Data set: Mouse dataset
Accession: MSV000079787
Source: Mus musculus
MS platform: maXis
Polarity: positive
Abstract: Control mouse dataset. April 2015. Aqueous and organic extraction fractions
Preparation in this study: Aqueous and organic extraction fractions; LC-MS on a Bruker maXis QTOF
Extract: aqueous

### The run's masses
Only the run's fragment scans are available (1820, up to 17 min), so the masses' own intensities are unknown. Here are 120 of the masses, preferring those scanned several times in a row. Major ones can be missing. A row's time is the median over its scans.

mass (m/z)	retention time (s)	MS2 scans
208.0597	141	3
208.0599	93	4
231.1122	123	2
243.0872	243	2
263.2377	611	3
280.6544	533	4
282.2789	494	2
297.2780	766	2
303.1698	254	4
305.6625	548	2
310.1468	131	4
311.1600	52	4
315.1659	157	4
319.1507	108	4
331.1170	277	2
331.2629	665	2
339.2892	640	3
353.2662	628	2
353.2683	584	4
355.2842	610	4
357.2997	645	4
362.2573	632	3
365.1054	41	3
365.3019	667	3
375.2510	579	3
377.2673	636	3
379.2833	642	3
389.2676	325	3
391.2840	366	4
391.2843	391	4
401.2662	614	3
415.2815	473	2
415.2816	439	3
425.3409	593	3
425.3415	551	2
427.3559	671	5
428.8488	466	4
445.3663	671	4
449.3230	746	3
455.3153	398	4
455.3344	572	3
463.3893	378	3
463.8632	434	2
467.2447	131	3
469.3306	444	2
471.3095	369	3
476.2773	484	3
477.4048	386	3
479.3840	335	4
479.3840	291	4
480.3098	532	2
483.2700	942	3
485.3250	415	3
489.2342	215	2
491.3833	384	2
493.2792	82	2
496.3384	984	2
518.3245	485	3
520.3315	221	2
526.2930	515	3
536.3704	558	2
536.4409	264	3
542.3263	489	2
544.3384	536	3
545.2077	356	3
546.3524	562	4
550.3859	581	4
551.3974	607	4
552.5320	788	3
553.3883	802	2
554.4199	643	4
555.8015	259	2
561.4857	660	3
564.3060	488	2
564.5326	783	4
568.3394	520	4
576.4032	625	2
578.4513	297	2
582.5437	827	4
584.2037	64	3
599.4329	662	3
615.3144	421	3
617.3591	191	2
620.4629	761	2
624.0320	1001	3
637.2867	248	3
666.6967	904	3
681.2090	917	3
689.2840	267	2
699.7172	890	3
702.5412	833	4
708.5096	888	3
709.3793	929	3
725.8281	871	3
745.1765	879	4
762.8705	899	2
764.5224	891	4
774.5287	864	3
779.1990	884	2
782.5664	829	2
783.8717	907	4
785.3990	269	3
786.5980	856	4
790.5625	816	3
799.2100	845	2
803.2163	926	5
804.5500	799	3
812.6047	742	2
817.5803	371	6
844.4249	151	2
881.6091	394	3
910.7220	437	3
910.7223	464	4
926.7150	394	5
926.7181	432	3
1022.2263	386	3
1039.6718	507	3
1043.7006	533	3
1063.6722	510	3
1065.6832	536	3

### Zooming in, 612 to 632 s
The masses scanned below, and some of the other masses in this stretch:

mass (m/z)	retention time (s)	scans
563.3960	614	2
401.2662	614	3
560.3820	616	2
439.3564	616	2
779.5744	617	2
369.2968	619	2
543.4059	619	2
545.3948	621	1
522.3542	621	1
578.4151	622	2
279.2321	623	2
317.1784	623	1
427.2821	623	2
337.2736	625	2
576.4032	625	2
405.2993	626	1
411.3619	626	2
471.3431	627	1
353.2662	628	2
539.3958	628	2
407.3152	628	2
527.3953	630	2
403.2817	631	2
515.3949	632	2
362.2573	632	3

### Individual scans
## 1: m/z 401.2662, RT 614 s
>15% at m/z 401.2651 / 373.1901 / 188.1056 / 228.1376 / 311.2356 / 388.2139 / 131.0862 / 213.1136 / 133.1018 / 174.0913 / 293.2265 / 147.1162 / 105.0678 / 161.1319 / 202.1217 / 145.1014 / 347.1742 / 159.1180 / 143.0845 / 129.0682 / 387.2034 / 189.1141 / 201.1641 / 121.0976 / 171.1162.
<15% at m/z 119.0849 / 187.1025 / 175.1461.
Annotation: Small ions: 171.1162 C13H15+, 161.1319 C12H17+, 147.1162 C11H15+, 145.1014 C11H13+, 143.0845 C11H11+, 119.0849 C9H11+.

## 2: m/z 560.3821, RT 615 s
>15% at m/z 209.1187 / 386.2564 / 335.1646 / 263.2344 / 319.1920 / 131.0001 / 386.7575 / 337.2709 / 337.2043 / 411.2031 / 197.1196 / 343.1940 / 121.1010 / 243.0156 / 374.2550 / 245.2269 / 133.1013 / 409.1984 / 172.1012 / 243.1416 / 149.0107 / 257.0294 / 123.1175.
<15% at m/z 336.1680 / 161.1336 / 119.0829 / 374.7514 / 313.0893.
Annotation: Small ions: 133.1013 C10H13+, 121.1010 C9H13+.

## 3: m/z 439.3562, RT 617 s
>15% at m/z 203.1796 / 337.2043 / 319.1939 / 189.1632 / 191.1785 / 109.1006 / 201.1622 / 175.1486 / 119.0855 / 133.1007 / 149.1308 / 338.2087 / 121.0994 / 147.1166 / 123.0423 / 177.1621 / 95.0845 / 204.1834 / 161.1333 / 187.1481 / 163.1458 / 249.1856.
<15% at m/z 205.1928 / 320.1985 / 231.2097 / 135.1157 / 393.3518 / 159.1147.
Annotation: The ion is C30H47O2+.
Assigned peaks:
- 95.0845 C7H11+
- 109.1006 C8H13+
- 119.0855 C9H11+
- 133.1007 C10H13+
- 135.1157 C10H15+
- 147.1166 C11H15+
- 177.1621 C13H21+
- 187.1481 C14H19+
- 189.1632 C14H21+
- 191.1785 C14H23+
- 201.1622 C15H21+
- 203.1796 C15H23+
- 231.2097 C17H27+
- 393.3518 C29H45+ (CH2O2 lost)

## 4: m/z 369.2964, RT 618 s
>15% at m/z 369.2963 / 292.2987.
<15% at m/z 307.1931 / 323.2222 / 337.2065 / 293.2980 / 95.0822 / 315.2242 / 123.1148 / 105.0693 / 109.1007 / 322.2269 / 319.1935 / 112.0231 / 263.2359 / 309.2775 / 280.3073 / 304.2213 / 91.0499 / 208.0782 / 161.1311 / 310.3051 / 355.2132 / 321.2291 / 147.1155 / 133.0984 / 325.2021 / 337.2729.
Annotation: Small ions: 161.1311 C12H17+, 147.1155 C11H15+, 109.1007 C8H13+, 105.0693 C8H9+.

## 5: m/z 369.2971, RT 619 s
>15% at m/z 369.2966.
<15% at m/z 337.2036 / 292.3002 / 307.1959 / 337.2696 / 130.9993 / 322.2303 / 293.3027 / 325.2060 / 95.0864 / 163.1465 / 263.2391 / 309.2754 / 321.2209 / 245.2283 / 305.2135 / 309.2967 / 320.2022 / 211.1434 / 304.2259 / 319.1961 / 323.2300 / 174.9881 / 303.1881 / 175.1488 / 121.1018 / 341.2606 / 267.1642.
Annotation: Neutral losses: CH4O to 337.2696, C2H4O2 to 309.2754.

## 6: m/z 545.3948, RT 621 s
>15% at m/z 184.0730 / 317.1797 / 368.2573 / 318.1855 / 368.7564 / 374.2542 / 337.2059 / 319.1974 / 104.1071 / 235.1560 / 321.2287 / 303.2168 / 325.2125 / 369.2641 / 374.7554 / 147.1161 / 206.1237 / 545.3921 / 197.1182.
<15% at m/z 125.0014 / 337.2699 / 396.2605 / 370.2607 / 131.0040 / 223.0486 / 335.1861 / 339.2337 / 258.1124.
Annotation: Small ions: 147.1161 C11H15+, 104.1071 C5H14NO+.

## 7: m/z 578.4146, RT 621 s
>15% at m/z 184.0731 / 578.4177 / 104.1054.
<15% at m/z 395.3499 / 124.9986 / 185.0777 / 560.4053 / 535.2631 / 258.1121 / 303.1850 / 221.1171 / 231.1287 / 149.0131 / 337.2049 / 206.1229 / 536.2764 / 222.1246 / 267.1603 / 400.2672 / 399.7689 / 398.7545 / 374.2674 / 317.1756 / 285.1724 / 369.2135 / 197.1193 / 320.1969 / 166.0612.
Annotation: Lipid: LPC 22:1 (C30H60NO7P, [M+H]+).
Assigned peaks:
- 124.9986 C2H6O4P+
- 184.0731 C5H15NO4P+
- 221.1171 C13H17O3+
- 395.3499 C25H47O3+
- 560.4053 C30H59NO6P+ (H2O lost)
- 578.4177 C30H61NO7P+ (precursor)

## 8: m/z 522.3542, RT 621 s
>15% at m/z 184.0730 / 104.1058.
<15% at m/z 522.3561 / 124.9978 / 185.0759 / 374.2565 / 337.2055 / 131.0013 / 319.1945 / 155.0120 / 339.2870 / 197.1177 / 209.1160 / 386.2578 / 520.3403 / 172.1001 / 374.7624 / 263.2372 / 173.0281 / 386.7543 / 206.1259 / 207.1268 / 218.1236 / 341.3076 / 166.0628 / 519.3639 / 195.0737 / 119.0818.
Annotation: [M+H]+ of LPC 18:1, C26H52NO7P (rule-based lipid annotation).
Assigned peaks:
- 104.1058 C5H14NO+
- 184.0730 C5H15NO4P+
- 339.2870 C21H39O3+
- 522.3561 C26H53NO7P+ (precursor)

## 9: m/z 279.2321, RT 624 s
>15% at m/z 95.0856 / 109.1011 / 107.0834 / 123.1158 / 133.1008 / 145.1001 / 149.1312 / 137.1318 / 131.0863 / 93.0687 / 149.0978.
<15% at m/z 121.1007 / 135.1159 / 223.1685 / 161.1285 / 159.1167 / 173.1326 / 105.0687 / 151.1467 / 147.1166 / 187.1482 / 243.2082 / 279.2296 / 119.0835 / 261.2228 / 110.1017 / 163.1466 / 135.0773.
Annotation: Tentatively the lipid FA 18:3 (C18H30O2, [M+H]+).
Assigned peaks:
- 93.0687 C7H9+
- 95.0856 C7H11+
- 105.0687 C8H9+
- 109.1011 C8H13+
- 121.1007 C9H13+
- 123.1158 C9H15+
- 133.1008 C10H13+
- 135.1159 C10H15+
- 137.1318 C10H17+
- 145.1001 C11H13+
- 147.1166 C11H15+
- 149.1312 C11H17+
- 151.1467 C11H19+
- 163.1466 C12H19+
- 223.1685 C14H23O2+ (C4H8 lost)
- 243.2082 C18H27+ (2 H2O lost)
- 279.2296 C18H31O2+ (precursor)

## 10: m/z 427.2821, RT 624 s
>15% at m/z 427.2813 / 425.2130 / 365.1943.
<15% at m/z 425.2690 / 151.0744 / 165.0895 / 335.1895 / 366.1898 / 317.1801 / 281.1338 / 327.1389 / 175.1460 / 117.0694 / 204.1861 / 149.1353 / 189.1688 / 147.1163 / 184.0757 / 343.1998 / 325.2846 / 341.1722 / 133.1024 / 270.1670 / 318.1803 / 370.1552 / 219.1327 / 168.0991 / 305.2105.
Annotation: The ion is C25H40NaO4+. This ion alone may not settle the call.

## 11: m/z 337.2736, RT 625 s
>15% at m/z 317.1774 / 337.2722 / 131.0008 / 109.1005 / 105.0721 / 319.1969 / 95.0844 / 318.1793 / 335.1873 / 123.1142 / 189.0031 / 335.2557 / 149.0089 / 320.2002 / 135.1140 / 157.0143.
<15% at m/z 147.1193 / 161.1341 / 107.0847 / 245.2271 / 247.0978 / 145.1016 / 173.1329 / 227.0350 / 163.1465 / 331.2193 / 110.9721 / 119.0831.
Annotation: Best ion formula, uncertain: C21H37O3+. Some main peaks are unassigned, so the spectrum may be mixed.

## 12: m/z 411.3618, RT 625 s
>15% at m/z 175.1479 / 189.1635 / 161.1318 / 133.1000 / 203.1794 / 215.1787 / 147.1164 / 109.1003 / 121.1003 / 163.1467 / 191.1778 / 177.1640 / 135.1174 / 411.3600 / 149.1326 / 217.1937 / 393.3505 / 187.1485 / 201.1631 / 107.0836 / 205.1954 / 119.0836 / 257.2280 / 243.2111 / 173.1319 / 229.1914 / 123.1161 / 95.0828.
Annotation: The ion is C29H47O+. Likely class: Prenol lipids.
Assigned peaks:
- 109.1003 C8H13+
- 121.1003 C9H13+
- 123.1161 C9H15+
- 133.1000 C10H13+
- 147.1164 C11H15+
- 149.1326 C11H17+
- 161.1318 C12H17+
- 163.1467 C12H19+
- 173.1319 C13H17+
- 175.1479 C13H19+
- 177.1640 C13H21+
- 187.1485 C14H19+
- 189.1635 C14H21+
- 191.1778 C14H23+
- 201.1631 C15H21+
- 203.1794 C15H23+
- 205.1954 C15H25+
- 215.1787 C16H23+
- 217.1937 C16H25+
- 243.2111 C18H27+
- 393.3505 C29H45+ (H2O lost)
- 411.3600 C29H47O+ (precursor)

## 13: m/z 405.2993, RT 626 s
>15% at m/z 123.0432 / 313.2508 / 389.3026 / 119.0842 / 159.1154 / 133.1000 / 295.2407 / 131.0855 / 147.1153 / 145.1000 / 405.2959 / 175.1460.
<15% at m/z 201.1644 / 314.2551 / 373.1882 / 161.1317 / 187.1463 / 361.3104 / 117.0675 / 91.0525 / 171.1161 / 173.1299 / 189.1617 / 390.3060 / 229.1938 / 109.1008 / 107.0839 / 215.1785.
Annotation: The ion is C25H41O4+.
Assigned peaks:
- 109.1008 C8H13+
- 119.0842 C9H11+
- 123.0432 C7H7O2+
- 131.0855 C10H11+
- 133.1000 C10H13+
- 145.1000 C11H13+
- 147.1153 C11H15+
- 159.1154 C12H15+
- 161.1317 C12H17+
- 171.1161 C13H15+
- 187.1463 C14H19+
- 215.1785 C16H23+
- 229.1938 C17H25+
- 295.2407 C22H31+
- 313.2508 C22H33O+ (C3H8O3 lost)
- 361.3104 C24H41O2+ (CO2 lost)
- 405.2959 C25H41O4+ (precursor)

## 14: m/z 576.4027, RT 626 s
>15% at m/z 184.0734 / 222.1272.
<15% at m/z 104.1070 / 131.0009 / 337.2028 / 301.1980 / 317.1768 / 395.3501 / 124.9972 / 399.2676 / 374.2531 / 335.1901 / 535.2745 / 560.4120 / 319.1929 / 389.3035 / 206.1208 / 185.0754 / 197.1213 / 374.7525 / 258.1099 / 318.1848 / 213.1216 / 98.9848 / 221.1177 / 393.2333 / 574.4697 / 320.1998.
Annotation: LPC 22:2, C30H58NO7P, [M+H]+; lysophosphatidylcholine by its class-specific fragments.
Assigned peaks:
- 104.1070 C5H14NO+
- 184.0734 C5H15NO4P+
- 222.1272 C16H16N+
- 395.3501 C25H47O3+

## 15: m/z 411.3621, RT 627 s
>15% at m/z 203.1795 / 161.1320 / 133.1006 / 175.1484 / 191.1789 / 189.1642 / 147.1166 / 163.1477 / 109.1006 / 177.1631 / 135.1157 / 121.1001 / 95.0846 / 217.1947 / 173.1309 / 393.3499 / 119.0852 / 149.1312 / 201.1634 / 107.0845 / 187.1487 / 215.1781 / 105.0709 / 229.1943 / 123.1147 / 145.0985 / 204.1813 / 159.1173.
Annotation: The ion is C29H47O+.
Assigned peaks:
- 95.0846 C7H11+
- 107.0845 C8H11+
- 109.1006 C8H13+
- 119.0852 C9H11+
- 121.1001 C9H13+
- 133.1006 C10H13+
- 135.1157 C10H15+
- 147.1166 C11H15+
- 149.1312 C11H17+
- 161.1320 C12H17+
- 163.1477 C12H19+
- 173.1309 C13H17+
- 175.1484 C13H19+
- 177.1631 C13H21+
- 191.1789 C14H23+
- 201.1634 C15H21+
- 203.1795 C15H23+
- 215.1781 C16H23+
- 217.1947 C16H25+
- 229.1943 C17H25+
- 393.3499 C29H45+ (H2O lost)

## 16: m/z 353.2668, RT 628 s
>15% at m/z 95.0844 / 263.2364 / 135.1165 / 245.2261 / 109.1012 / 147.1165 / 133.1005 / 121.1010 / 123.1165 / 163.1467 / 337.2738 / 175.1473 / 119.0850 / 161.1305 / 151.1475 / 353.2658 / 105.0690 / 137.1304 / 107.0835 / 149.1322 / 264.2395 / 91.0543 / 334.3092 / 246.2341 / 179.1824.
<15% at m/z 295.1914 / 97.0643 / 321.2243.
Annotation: Formula C21H36O4 ([M+H]+), rings plus double bonds: 4. No structure assigned.
Assigned peaks:
- 91.0543 C7H7+
- 95.0844 C7H11+
- 97.0643 C6H9O+
- 105.0690 C8H9+
- 109.1012 C8H13+
- 119.0850 C9H11+
- 121.1010 C9H13+
- 123.1165 C9H15+
- 133.1005 C10H13+
- 135.1165 C10H15+
- 147.1165 C11H15+
- 149.1322 C11H17+
- 151.1475 C11H19+
- 163.1467 C12H19+
- 175.1473 C13H19+
- 245.2261 C18H29+
- 246.2341 C18H30+•
- 263.2364 C18H31O+ (C3H6O3 lost)
- 353.2658 C21H37O4+ (precursor)

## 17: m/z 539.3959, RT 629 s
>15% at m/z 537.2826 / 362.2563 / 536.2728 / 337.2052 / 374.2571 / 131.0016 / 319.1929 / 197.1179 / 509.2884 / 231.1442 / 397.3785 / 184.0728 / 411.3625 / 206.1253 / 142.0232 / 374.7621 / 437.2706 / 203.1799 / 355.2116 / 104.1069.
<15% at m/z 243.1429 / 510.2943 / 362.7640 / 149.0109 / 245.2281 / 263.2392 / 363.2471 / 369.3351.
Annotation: Small ions: 104.1069 C5H14NO+.

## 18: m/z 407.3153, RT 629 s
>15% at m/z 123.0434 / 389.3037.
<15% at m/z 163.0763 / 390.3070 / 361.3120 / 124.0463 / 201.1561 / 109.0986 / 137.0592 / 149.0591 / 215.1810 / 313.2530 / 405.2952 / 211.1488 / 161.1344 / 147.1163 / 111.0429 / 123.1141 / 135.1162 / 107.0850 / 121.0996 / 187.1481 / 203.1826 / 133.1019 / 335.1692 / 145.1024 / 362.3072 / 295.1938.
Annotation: Likely formula C25H42O4 ([M+H]+, ion C25H43O4+).
Assigned peaks:
- 107.0850 C8H11+
- 111.0429 C6H7O2+
- 123.0434 C7H7O2+
- 135.1162 C10H15+
- 137.0592 C8H9O2+
- 147.1163 C11H15+
- 149.0591 C9H9O2+
- 187.1481 C14H19+
- 313.2530 C22H33O+
- 389.3037 C25H41O3+ (H2O lost)

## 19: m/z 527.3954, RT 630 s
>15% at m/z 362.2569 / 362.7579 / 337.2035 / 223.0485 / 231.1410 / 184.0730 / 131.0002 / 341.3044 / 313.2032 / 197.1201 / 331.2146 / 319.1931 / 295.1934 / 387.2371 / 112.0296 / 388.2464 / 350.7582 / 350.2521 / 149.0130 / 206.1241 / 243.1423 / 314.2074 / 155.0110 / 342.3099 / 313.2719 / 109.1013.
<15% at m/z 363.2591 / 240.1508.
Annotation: Small ions: 109.1013 C8H13+.

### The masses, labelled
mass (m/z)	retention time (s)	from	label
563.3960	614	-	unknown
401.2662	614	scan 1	unknown
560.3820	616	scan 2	unknown
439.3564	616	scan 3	C30H47O2+
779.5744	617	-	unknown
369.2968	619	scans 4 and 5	unknown
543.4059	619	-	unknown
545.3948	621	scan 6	unknown
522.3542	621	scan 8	LPC 18:1, C26H52NO7P [M+H]+
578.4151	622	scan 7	LPC 22:1, C30H60NO7P [M+H]+
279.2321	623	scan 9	tentatively FA 18:3, C18H30O2 [M+H]+
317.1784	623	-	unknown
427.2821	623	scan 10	probably C25H40NaO4+
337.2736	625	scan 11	tentatively C21H37O3+ (the spectrum may be mixed)
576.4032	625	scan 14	LPC 22:2, C30H58NO7P [M+H]+
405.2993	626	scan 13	C25H41O4+
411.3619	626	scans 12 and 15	C29H47O+
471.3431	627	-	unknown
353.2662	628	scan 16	probably C21H36O4 [M+H]+
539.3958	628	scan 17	unknown
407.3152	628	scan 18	probably C25H42O4 [M+H]+
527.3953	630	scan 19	unknown
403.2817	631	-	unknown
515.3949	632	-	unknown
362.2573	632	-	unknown